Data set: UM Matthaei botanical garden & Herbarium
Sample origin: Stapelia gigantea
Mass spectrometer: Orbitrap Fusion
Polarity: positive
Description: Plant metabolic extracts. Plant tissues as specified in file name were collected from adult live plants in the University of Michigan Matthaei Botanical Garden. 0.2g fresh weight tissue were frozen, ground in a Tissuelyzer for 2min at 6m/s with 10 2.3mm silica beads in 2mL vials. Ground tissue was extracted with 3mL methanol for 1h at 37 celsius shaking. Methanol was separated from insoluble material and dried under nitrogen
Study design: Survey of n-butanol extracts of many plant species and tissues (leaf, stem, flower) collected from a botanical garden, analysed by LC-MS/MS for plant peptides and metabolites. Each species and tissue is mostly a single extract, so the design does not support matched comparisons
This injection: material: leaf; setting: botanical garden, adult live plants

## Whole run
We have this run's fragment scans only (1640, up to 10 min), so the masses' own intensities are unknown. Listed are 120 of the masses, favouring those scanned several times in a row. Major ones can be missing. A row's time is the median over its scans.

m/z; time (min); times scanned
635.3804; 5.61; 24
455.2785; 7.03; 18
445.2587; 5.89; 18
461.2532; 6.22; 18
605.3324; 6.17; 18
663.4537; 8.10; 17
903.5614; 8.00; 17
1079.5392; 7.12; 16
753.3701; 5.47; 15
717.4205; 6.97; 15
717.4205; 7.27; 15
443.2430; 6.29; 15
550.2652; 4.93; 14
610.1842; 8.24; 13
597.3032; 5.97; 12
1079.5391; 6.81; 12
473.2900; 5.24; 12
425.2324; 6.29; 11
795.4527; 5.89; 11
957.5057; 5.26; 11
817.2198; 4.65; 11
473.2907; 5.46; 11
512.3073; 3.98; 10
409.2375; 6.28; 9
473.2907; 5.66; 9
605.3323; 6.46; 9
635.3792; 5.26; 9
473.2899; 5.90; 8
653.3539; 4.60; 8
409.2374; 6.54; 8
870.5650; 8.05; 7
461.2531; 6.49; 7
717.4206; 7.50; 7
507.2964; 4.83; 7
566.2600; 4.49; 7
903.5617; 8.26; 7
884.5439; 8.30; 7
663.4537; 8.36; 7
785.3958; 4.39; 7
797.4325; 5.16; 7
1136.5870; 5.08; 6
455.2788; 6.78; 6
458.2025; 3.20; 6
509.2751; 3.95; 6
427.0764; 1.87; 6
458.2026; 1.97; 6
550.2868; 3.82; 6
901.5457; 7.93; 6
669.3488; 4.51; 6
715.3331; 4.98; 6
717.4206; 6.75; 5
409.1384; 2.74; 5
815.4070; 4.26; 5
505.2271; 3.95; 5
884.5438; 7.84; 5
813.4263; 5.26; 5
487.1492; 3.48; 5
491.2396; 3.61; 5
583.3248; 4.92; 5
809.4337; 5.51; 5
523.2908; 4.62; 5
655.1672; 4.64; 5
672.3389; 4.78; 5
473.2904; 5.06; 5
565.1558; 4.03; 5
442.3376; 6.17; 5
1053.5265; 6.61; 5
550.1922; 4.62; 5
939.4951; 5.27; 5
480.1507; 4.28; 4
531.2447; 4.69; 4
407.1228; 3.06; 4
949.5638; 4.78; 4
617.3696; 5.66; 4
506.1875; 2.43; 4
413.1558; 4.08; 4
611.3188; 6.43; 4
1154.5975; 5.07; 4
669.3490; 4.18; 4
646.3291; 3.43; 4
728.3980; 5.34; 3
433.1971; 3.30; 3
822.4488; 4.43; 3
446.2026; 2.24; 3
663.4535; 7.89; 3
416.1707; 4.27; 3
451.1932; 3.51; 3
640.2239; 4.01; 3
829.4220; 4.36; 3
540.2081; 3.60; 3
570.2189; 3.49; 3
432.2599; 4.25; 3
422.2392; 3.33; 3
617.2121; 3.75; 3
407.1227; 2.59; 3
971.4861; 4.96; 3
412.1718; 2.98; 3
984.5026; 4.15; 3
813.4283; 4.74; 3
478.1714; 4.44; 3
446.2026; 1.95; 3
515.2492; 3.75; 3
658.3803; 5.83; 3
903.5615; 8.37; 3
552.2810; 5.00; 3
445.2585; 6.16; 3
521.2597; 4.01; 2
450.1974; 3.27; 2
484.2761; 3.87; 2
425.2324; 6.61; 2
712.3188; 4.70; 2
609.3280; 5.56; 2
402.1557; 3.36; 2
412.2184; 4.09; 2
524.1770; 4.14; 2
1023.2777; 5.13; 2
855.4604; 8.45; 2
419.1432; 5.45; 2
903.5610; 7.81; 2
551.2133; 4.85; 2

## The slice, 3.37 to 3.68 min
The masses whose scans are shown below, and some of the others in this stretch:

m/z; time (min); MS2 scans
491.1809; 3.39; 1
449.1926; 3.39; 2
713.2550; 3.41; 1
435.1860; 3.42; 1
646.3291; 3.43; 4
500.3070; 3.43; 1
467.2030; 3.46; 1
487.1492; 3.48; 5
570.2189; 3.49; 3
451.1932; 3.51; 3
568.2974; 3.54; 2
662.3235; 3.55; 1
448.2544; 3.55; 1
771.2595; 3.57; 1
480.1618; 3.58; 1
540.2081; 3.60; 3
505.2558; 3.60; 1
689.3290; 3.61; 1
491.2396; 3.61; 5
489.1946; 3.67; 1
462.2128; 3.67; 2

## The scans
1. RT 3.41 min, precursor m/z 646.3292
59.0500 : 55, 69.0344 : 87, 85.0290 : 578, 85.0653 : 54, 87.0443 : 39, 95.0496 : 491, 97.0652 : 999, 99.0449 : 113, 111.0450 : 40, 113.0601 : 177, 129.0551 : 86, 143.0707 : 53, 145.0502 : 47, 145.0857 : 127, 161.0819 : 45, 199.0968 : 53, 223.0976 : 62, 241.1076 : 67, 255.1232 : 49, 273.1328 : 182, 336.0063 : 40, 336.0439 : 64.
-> C27H52NO16+; most likely C27H48O16 as [M+NH4]+. No structure assigned.
Annotated peaks:
  273.1328: C13H21O6+
  255.1232: C13H19O5+
  241.1076: C12H17O5+
  223.0976: C12H15O4+
  199.0968: C10H15O4+
  161.0819: C7H13O4+
  145.0857: C7H13O3+
  145.0502: C6H9O4+
  143.0707: C7H11O3+
  129.0551: C6H9O3+
  113.0601: C6H9O2+
  111.0450: C6H7O2+
  99.0449: C5H7O2+
  97.0652: C6H9O+
  95.0496: C6H7O+
  85.0653: C5H9O+
  85.0290: C4H5O2+
  69.0344: C4H5O+
  59.0500: C3H7O+
Candidates for C27H48O16 [M+NH4]+, with the chance of each:
  COC1CC(O)OC(C)C1OC1CC(OC)C(OC2OC(C)C(OC3OC(CO)C(O)C(O)C3O)C(OC)C2O)C(C)O1: 0.38
  none of these: 0.62

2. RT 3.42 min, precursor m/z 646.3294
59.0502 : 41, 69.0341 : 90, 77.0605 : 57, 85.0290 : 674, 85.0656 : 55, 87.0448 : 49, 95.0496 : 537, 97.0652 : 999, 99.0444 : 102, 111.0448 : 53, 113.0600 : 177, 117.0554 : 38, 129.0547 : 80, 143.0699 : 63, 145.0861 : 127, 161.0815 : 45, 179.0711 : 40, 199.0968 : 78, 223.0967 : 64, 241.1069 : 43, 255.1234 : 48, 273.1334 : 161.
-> C27H52NO16+; most likely C27H48O16 as [M+NH4]+. No structure assigned.
Annotated peaks:
  273.1334: C13H21O6+
  255.1234: C13H19O5+
  241.1069: C12H17O5+
  223.0967: C12H15O4+
  199.0968: C10H15O4+
  179.0711: C10H11O3+
  161.0815: C7H13O4+
  145.0861: C7H13O3+
  143.0699: C7H11O3+
  129.0547: C6H9O3+
  113.0600: C6H9O2+
  111.0448: C6H7O2+
  99.0444: C5H7O2+
  97.0652: C6H9O+
  95.0496: C6H7O+
  87.0448: C4H7O2+
  85.0656: C5H9O+
  85.0290: C4H5O2+
  77.0605: C3H9O2+
  69.0341: C4H5O+
  59.0502: C3H7O+
Candidates for C27H48O16 [M+NH4]+, with the chance of each:
  COC1CC(O)OC(C)C1OC1CC(OC)C(OC2OC(C)C(OC3OC(CO)C(O)C(O)C3O)C(OC)C2O)C(C)O1: 0.38
  none of these: 0.62

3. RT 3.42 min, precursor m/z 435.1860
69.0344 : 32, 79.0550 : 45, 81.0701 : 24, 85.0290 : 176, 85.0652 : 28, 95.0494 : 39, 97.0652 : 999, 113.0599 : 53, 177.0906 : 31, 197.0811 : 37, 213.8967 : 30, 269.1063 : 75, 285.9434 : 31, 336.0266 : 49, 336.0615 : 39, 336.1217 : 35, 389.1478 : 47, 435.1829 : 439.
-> Best formula C19H30O11 as [M+H]+; not identified further.
Annotated peaks:
  435.1829: C19H31O11+ (precursor)
  113.0599: C6H9O2+
  97.0652: C6H9O+
  85.0290: C4H5O2+
  79.0550: C6H7+

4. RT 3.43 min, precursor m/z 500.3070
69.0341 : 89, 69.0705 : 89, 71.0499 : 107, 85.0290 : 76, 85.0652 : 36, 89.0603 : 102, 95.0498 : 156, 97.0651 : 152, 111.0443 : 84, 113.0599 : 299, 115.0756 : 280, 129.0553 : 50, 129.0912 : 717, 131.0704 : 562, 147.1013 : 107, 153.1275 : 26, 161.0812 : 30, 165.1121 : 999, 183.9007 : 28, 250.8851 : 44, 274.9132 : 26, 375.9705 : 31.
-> C22H46NO11+; most likely C22H42O11 as [M+NH4]+. No structure assigned.
Annotated peaks:
  165.1121: C7H17O4+
  147.1013: C7H15O3+
  131.0704: C6H11O3+
  129.0912: C7H13O2+
  129.0553: C6H9O3+
  115.0756: C6H11O2+
  113.0599: C6H9O2+
  111.0443: C6H7O2+
  97.0651: C6H9O+
  95.0498: C6H7O+
  89.0603: C4H9O2+
  85.0290: C4H5O2+
  71.0499: C4H7O+
  69.0705: C5H9+
  69.0341: C4H5O+

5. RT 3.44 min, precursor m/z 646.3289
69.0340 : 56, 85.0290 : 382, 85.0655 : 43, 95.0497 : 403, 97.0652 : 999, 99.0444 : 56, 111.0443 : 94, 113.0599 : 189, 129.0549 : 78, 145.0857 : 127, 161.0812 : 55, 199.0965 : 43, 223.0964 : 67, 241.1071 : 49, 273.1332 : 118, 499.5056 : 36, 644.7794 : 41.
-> Tentatively COC1CC(O)OC(C)C1OC1CC(OC)C(OC2OC(C)C(OC3OC(CO)C(O)C(O)C3O)C(OC)C2O)C(C)O1 or a related isomer (C27H48O16, [M+NH4]+). Likely class: Organooxygen compounds.
Annotated peaks:
  273.1332: C13H21O6+
  241.1071: C12H17O5+
  223.0964: C12H15O4+
  199.0965: C10H15O4+
  161.0812: C7H13O4+
  145.0857: C7H13O3+
  129.0549: C6H9O3+
  113.0599: C6H9O2+
  111.0443: C6H7O2+
  99.0444: C5H7O2+
  97.0652: C6H9O+
  95.0497: C6H7O+
  85.0655: C5H9O+
  85.0290: C4H5O2+
  69.0340: C4H5O+
Candidates for C27H48O16 [M+NH4]+, with the chance of each:
  COC1CC(O)OC(C)C1OC1CC(OC)C(OC2OC(C)C(OC3OC(CO)C(O)C(O)C3O)C(OC)C2O)C(C)O1: 0.38
  none of these: 0.62

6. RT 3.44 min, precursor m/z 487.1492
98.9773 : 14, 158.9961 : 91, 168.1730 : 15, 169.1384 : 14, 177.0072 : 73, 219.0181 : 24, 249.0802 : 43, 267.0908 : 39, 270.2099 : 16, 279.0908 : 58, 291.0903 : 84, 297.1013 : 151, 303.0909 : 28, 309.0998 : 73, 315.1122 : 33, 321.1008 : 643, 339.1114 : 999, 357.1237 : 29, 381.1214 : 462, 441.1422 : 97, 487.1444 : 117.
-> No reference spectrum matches. Tentative formulas, best first: C19H27N4O9S+ 0.18.

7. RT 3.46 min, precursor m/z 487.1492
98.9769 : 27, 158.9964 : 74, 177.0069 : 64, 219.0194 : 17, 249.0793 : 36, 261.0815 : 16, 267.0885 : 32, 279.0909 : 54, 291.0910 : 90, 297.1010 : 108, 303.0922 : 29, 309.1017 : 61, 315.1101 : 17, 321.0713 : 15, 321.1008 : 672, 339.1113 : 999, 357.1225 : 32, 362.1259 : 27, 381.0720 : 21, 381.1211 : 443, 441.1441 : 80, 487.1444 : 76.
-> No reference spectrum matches. Tentative formulas, best first: C17H32N2O10PS+ 0.13.

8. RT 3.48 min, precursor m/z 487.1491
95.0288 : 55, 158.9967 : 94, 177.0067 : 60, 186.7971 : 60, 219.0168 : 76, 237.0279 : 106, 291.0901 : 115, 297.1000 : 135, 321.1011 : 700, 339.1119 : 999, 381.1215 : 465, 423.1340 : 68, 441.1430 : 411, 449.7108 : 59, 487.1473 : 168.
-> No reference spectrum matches. Tentative formulas, best first: C19H27N4O9S+ 0.20. Mass differences fit CH2O2 to 441.1430.

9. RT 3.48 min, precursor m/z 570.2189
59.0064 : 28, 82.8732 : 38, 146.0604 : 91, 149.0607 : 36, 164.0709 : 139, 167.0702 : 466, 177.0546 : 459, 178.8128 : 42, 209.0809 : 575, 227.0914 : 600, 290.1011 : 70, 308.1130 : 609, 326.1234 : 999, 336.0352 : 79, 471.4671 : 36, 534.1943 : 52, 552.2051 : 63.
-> Tentative composition C26H36NO13+.
Annotated peaks:
  336.0352: C14H10NO9+
  326.1234: C15H20NO7+
  308.1130: C15H18NO6+
  290.1011: C15H16NO5+
  227.0914: C11H15O5+
  209.0809: C11H13O4+
  177.0546: C10H9O3+
  167.0702: C9H11O3+
  164.0709: C9H10NO2+
  146.0604: C9H8NO+

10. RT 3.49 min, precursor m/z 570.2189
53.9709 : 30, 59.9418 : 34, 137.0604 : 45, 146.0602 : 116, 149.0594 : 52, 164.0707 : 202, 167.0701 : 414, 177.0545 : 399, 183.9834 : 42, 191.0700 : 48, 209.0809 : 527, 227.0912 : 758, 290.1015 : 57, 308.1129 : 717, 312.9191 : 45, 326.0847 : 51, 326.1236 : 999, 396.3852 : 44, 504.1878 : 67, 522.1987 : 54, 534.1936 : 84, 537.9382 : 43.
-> Tentative composition C26H36NO13+.
Annotated peaks:
  522.1987: C25H32NO11+
  504.1878: C25H30NO10+
  326.1236: C15H20NO7+
  308.1129: C15H18NO6+
  290.1015: C15H16NO5+
  227.0912: C11H15O5+
  209.0809: C11H13O4+
  191.0700: C11H11O3+
  177.0545: C10H9O3+
  167.0701: C9H11O3+
  164.0707: C9H10NO2+
  149.0594: C9H9O2+
  146.0602: C9H8NO+
  137.0604: C8H9O2+

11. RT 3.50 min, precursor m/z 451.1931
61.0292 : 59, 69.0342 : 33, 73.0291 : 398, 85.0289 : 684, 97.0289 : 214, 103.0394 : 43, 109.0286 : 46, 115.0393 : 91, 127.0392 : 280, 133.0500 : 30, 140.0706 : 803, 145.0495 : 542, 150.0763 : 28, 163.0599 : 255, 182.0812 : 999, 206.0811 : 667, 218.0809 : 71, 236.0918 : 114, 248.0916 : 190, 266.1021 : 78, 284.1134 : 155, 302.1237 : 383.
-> C18H31N2O11+; most likely C18H27NO11 as [M+NH4]+. No structure assigned.
Annotated peaks:
  302.1237: C13H20NO7+
  284.1134: C13H18NO6+
  248.0916: C13H14NO4+
  236.0918: C12H14NO4+
  218.0809: C12H12NO3+
  206.0811: C11H12NO3+
  182.0812: C9H12NO3+
  163.0599: C6H11O5+
  145.0495: C6H9O4+
  140.0706: C7H10NO2+
  127.0392: C6H7O3+
  115.0393: C5H7O3+
  109.0286: C6H5O2+
  103.0394: C4H7O3+
  97.0289: C5H5O2+
  85.0289: C4H5O2+
  73.0291: C3H5O2+
  61.0292: C2H5O2+

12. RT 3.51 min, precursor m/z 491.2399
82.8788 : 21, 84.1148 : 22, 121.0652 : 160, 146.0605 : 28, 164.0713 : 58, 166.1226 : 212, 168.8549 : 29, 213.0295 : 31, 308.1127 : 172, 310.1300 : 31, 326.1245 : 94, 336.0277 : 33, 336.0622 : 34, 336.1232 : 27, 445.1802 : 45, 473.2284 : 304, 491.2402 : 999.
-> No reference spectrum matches. Tentative formulas, best first: C25H35N2O8+ 0.50. Top candidate: [M+H]+ of C25H34N2O8. Assuming C25H35N2O8+: fragment formulas: 473.2284 C25H33N2O7+, 326.1245 C15H20NO7+, 310.1300 C15H20NO6+, 308.1127 C15H18NO6+, 166.1226 C10H16NO+, 164.0713 C9H10NO2+, 146.0605 C9H8NO+, 121.0652 C8H9O+. Mass differences fit H2O to 473.2284.

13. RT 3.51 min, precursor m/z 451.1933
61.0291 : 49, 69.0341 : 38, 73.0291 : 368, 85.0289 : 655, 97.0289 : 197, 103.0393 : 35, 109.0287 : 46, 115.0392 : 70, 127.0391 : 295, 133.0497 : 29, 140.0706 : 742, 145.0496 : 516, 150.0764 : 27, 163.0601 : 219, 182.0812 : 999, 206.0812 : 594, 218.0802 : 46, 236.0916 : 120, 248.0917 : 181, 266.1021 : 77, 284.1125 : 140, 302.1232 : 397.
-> C18H31N2O11+; most likely C18H27NO11 as [M+NH4]+. No structure assigned.
Annotated peaks:
  302.1232: C13H20NO7+
  284.1125: C13H18NO6+
  248.0917: C13H14NO4+
  236.0916: C12H14NO4+
  206.0812: C11H12NO3+
  182.0812: C9H12NO3+
  163.0601: C6H11O5+
  145.0496: C6H9O4+
  140.0706: C7H10NO2+
  127.0391: C6H7O3+
  115.0392: C5H7O3+
  109.0287: C6H5O2+
  97.0289: C5H5O2+
  85.0289: C4H5O2+
  73.0291: C3H5O2+
  61.0291: C2H5O2+

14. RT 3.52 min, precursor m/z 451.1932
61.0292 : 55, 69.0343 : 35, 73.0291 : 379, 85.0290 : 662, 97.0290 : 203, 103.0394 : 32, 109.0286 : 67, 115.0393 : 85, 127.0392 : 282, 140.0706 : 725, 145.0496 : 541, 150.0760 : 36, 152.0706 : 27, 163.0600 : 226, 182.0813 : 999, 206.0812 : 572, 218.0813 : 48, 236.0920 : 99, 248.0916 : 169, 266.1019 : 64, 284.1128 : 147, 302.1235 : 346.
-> C18H31N2O11+; most likely C18H27NO11 as [M+NH4]+. No structure assigned.
Annotated peaks:
  302.1235: C13H20NO7+
  284.1128: C13H18NO6+
  248.0916: C13H14NO4+
  236.0920: C12H14NO4+
  218.0813: C12H12NO3+
  206.0812: C11H12NO3+
  182.0813: C9H12NO3+
  163.0600: C6H11O5+
  145.0496: C6H9O4+
  140.0706: C7H10NO2+
  127.0392: C6H7O3+
  115.0393: C5H7O3+
  109.0286: C6H5O2+
  97.0290: C5H5O2+
  85.0290: C4H5O2+
  73.0291: C3H5O2+
  61.0292: C2H5O2+

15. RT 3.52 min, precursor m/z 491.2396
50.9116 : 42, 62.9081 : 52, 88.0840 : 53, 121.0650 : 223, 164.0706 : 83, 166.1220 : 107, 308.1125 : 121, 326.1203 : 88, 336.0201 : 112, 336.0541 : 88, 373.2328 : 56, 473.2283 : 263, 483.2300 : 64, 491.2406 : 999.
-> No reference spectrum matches. Tentative formulas, best first: C25H35N2O8+ 0.44. Mass differences fit H2O to 473.2283. Fragments with one fitting formula: 121.0650 C8H9O+.

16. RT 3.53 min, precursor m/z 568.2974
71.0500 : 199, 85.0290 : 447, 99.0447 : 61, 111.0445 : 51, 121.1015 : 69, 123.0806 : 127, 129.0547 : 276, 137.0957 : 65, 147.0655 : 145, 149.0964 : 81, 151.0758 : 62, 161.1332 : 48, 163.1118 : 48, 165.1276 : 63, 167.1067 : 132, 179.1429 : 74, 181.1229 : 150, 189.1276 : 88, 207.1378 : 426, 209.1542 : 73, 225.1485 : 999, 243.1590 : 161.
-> C25H46NO13+; most likely C25H42O13 as [M+NH4]+. No structure assigned.
Annotated peaks:
  243.1590: C13H23O4+
  225.1485: C13H21O3+
  209.1542: C13H21O2+
  207.1378: C13H19O2+
  189.1276: C13H17O+
  181.1229: C11H17O2+
  179.1429: C12H19O+
  167.1067: C10H15O2+
  165.1276: C11H17O+
  163.1118: C11H15O+
  161.1332: C12H17+
  151.0758: C9H11O2+
  149.0964: C10H13O+
  147.0655: C6H11O4+
  137.0957: C9H13O+
  129.0547: C6H9O3+
  123.0806: C8H11O+
  121.1015: C9H13+
  111.0445: C6H7O2+
  99.0447: C5H7O2+
  85.0290: C4H5O2+
  71.0500: C4H7O+

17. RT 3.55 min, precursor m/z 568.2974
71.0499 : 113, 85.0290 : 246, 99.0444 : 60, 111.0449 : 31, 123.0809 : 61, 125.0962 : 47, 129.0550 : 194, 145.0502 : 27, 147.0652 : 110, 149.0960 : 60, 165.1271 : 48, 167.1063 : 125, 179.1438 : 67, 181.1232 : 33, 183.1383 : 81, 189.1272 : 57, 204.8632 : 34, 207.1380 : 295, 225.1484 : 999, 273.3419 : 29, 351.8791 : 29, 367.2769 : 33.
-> C25H46NO13+; most likely C25H42O13 as [M+NH4]+. No structure assigned.
Annotated peaks:
  225.1484: C13H21O3+
  207.1380: C13H19O2+
  189.1272: C13H17O+
  183.1383: C11H19O2+
  179.1438: C12H19O+
  167.1063: C10H15O2+
  165.1271: C11H17O+
  149.0960: C10H13O+
  147.0652: C6H11O4+
  129.0550: C6H9O3+
  125.0962: C8H13O+
  123.0809: C8H11O+
  99.0444: C5H7O2+
  85.0290: C4H5O2+
  71.0499: C4H7O+

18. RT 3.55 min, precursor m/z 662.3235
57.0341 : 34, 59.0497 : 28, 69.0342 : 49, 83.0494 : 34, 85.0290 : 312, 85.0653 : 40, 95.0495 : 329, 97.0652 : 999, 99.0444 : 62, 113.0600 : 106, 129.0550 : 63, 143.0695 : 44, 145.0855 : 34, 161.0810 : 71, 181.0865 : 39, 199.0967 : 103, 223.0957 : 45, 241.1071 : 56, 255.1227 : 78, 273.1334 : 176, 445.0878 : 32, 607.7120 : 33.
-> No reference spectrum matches. Tentative formulas, best first: C27H52NO17+ 0.56. Assuming C27H52NO17+: assigned product ions: 273.1334 C13H21O6+, 255.1227 C13H19O5+, 241.1071 C12H17O5+, 223.0957 C12H15O4+, 199.0967 C10H15O4+, 161.0810 C7H13O4+, 143.0695 C7H11O3+, 129.0550 C6H9O3+, 113.0600 C6H9O2+, 99.0444 C5H7O2+, 97.0652 C6H9O+, 95.0495 C6H7O+, 85.0653 C5H9O+, 85.0290 C4H5O2+, 69.0342 C4H5O+.

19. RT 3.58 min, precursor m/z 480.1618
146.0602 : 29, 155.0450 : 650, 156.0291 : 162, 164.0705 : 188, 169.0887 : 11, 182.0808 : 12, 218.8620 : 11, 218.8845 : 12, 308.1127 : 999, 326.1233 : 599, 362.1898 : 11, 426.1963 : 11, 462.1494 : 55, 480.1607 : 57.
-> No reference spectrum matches. Tentative formulas, best first: C21H26N3O10+ 0.64. Top candidate: [M+H]+ of C21H25N3O10. Assuming C21H26N3O10+: assigned ions: 462.1494 C21H24N3O9+, 326.1233 C15H20NO7+, 308.1127 C15H18NO6+, 164.0705 C9H10NO2+, 156.0291 C6H6NO4+, 155.0450 C6H7N2O3+.

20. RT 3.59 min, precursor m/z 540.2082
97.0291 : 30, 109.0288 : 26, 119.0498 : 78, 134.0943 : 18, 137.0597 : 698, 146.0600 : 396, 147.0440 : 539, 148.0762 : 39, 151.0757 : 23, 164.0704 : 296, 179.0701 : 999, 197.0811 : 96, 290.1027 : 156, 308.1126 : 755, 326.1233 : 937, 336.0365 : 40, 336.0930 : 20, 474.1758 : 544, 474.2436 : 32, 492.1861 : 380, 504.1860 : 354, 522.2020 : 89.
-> C25H34NO12+; most likely C25H33NO12 as [M+H]+. No structure assigned.
Annotated peaks:
  504.1860: C25H30NO10+
  492.1861: C24H30NO10+
  474.1758: C24H28NO9+
  336.0365: C14H10NO9+
  326.1233: C15H20NO7+
  308.1126: C15H18NO6+
  290.1027: C15H16NO5+
  197.0811: C10H13O4+
  179.0701: C10H11O3+
  164.0704: C9H10NO2+
  147.0440: C9H7O2+
  146.0600: C9H8NO+
  137.0597: C8H9O2+
  119.0498: C8H7O+

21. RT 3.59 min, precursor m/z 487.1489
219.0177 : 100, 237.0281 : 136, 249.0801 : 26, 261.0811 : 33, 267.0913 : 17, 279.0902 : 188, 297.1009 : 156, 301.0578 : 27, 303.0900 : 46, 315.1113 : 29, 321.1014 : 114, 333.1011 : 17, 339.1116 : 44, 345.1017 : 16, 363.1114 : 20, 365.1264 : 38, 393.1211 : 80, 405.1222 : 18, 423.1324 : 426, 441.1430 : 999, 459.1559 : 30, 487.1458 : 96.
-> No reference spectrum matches. Tentative formulas, best first: C19H27N4O9S+ 0.16. Mass differences fit CH2O2 to 441.1430, CH2O2 + H2O to 423.1324.

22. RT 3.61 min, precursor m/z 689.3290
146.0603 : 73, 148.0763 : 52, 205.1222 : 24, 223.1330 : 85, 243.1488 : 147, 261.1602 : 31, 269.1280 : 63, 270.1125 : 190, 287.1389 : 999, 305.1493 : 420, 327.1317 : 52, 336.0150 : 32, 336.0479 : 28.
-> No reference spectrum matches. Tentative formulas, best first: C35H49N2O12+ 0.11.

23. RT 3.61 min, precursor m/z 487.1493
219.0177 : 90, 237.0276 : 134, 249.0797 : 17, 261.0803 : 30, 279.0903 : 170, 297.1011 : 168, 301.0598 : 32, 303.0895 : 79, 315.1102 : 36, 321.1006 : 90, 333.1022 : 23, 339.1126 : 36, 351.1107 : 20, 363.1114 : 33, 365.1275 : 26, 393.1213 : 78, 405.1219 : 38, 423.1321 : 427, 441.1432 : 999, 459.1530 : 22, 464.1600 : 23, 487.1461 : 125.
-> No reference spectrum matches. Tentative formulas, best first: C19H27N4O9S+ 0.18. Mass differences fit CH2O2 to 441.1432, CH2O2 + H2O to 423.1321.

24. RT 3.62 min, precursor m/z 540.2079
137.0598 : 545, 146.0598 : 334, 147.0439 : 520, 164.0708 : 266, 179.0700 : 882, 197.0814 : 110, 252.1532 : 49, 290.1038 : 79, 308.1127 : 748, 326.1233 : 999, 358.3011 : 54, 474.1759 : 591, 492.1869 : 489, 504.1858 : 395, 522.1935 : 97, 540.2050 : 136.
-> Ion formula C25H34NO12+; adduct and structure open.
Annotated peaks:
  540.2050: C25H34NO12+ (precursor)
  504.1858: C25H30NO10+
  492.1869: C24H30NO10+
  474.1759: C24H28NO9+
  326.1233: C15H20NO7+
  308.1127: C15H18NO6+
  290.1038: C15H16NO5+
  197.0814: C10H13O4+
  179.0700: C10H11O3+
  164.0708: C9H10NO2+
  147.0439: C9H7O2+
  146.0598: C9H8NO+
  137.0598: C8H9O2+

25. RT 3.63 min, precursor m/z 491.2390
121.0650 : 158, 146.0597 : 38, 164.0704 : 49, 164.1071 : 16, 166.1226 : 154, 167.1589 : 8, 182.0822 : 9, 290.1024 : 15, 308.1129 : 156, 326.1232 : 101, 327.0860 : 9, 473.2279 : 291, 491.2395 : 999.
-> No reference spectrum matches. Tentative formulas, best first: C25H35N2O8+ 0.84. Top candidate: [M+H]+ of C25H34N2O8. Assuming C25H35N2O8+: assigned ions: 473.2279 C25H33N2O7+, 326.1232 C15H20NO7+, 308.1129 C15H18NO6+, 290.1024 C15H16NO5+, 166.1226 C10H16NO+, 164.1071 C10H14NO+, 164.0704 C9H10NO2+, 146.0597 C9H8NO+, 121.0650 C8H9O+. Mass differences fit H2O to 473.2279.

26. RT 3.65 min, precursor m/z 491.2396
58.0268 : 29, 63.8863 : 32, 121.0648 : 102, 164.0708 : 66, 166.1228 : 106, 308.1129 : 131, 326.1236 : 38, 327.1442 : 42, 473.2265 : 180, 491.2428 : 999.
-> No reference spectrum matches. Tentative formulas, best first: C25H35N2O8+ 0.60. Top candidate: [M+H]+ of C25H34N2O8. Assuming C25H35N2O8+: assigned product ions: 473.2265 C25H33N2O7+, 327.1442 C16H23O7+, 326.1236 C15H20NO7+, 308.1129 C15H18NO6+, 166.1228 C10H16NO+, 164.0708 C9H10NO2+, 121.0648 C8H9O+.

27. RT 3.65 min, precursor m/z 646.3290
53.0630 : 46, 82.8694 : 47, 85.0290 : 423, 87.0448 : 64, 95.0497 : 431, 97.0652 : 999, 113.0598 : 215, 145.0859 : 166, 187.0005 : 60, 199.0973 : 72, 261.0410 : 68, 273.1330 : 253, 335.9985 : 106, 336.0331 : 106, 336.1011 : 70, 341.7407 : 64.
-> C27H52NO16+; most likely C27H48O16 as [M+NH4]+. No structure assigned.
Annotated peaks:
  336.1011: C23H14NO2+
  336.0331: C11H12O12+•
  273.1330: C13H21O6+
  261.0410: C13H9O6+
  199.0973: C10H15O4+
  145.0859: C7H13O3+
  113.0598: C6H9O2+
  97.0652: C6H9O+
  95.0497: C6H7O+
  87.0448: C4H7O2+
  85.0290: C4H5O2+
Candidates for C27H48O16 [M+NH4]+, with the chance of each:
  COC1CC(O)OC(C)C1OC1CC(OC)C(OC2OC(C)C(OC3OC(CO)C(O)C(O)C3O)C(OC)C2O)C(C)O1: 0.38
  none of these: 0.62

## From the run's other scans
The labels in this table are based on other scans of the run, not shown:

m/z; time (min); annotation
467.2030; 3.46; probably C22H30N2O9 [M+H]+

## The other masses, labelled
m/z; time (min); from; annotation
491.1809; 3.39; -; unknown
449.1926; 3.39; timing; probably [M+H-H2O]+ of the molecule that gives 467.2030 (C22H30N2O9)
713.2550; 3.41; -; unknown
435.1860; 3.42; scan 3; probably C19H30O11 [M+H]+
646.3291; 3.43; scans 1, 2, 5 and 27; tentatively COC1CC(O)OC(C)C1OC1CC(OC)C(OC2OC(C)C(OC3OC(CO)C(O)C(O)C3O)C(OC)C2O)C(C)O1 or an isomer, C27H48O16 [M+NH4]+
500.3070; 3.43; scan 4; probably C22H42O11 [M+NH4]+
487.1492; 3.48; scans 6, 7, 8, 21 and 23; unknown
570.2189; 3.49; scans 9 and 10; tentatively C26H36NO13+
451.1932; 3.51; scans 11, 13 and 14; probably C18H27NO11 [M+NH4]+
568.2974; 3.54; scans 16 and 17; probably C25H42O13 [M+NH4]+
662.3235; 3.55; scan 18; unknown
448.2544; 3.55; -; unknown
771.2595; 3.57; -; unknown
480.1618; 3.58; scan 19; unknown
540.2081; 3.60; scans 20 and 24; probably C25H33NO12 [M+H]+
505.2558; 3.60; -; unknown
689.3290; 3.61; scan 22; unknown
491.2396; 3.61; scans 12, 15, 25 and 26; unknown
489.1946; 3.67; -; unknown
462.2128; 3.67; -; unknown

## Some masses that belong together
- At 3.46 min, 2 masses probably come from one molecule, C22H30N2O9: 467.2030 [M+H]+ and 449.1926 [M+H-H2O]+.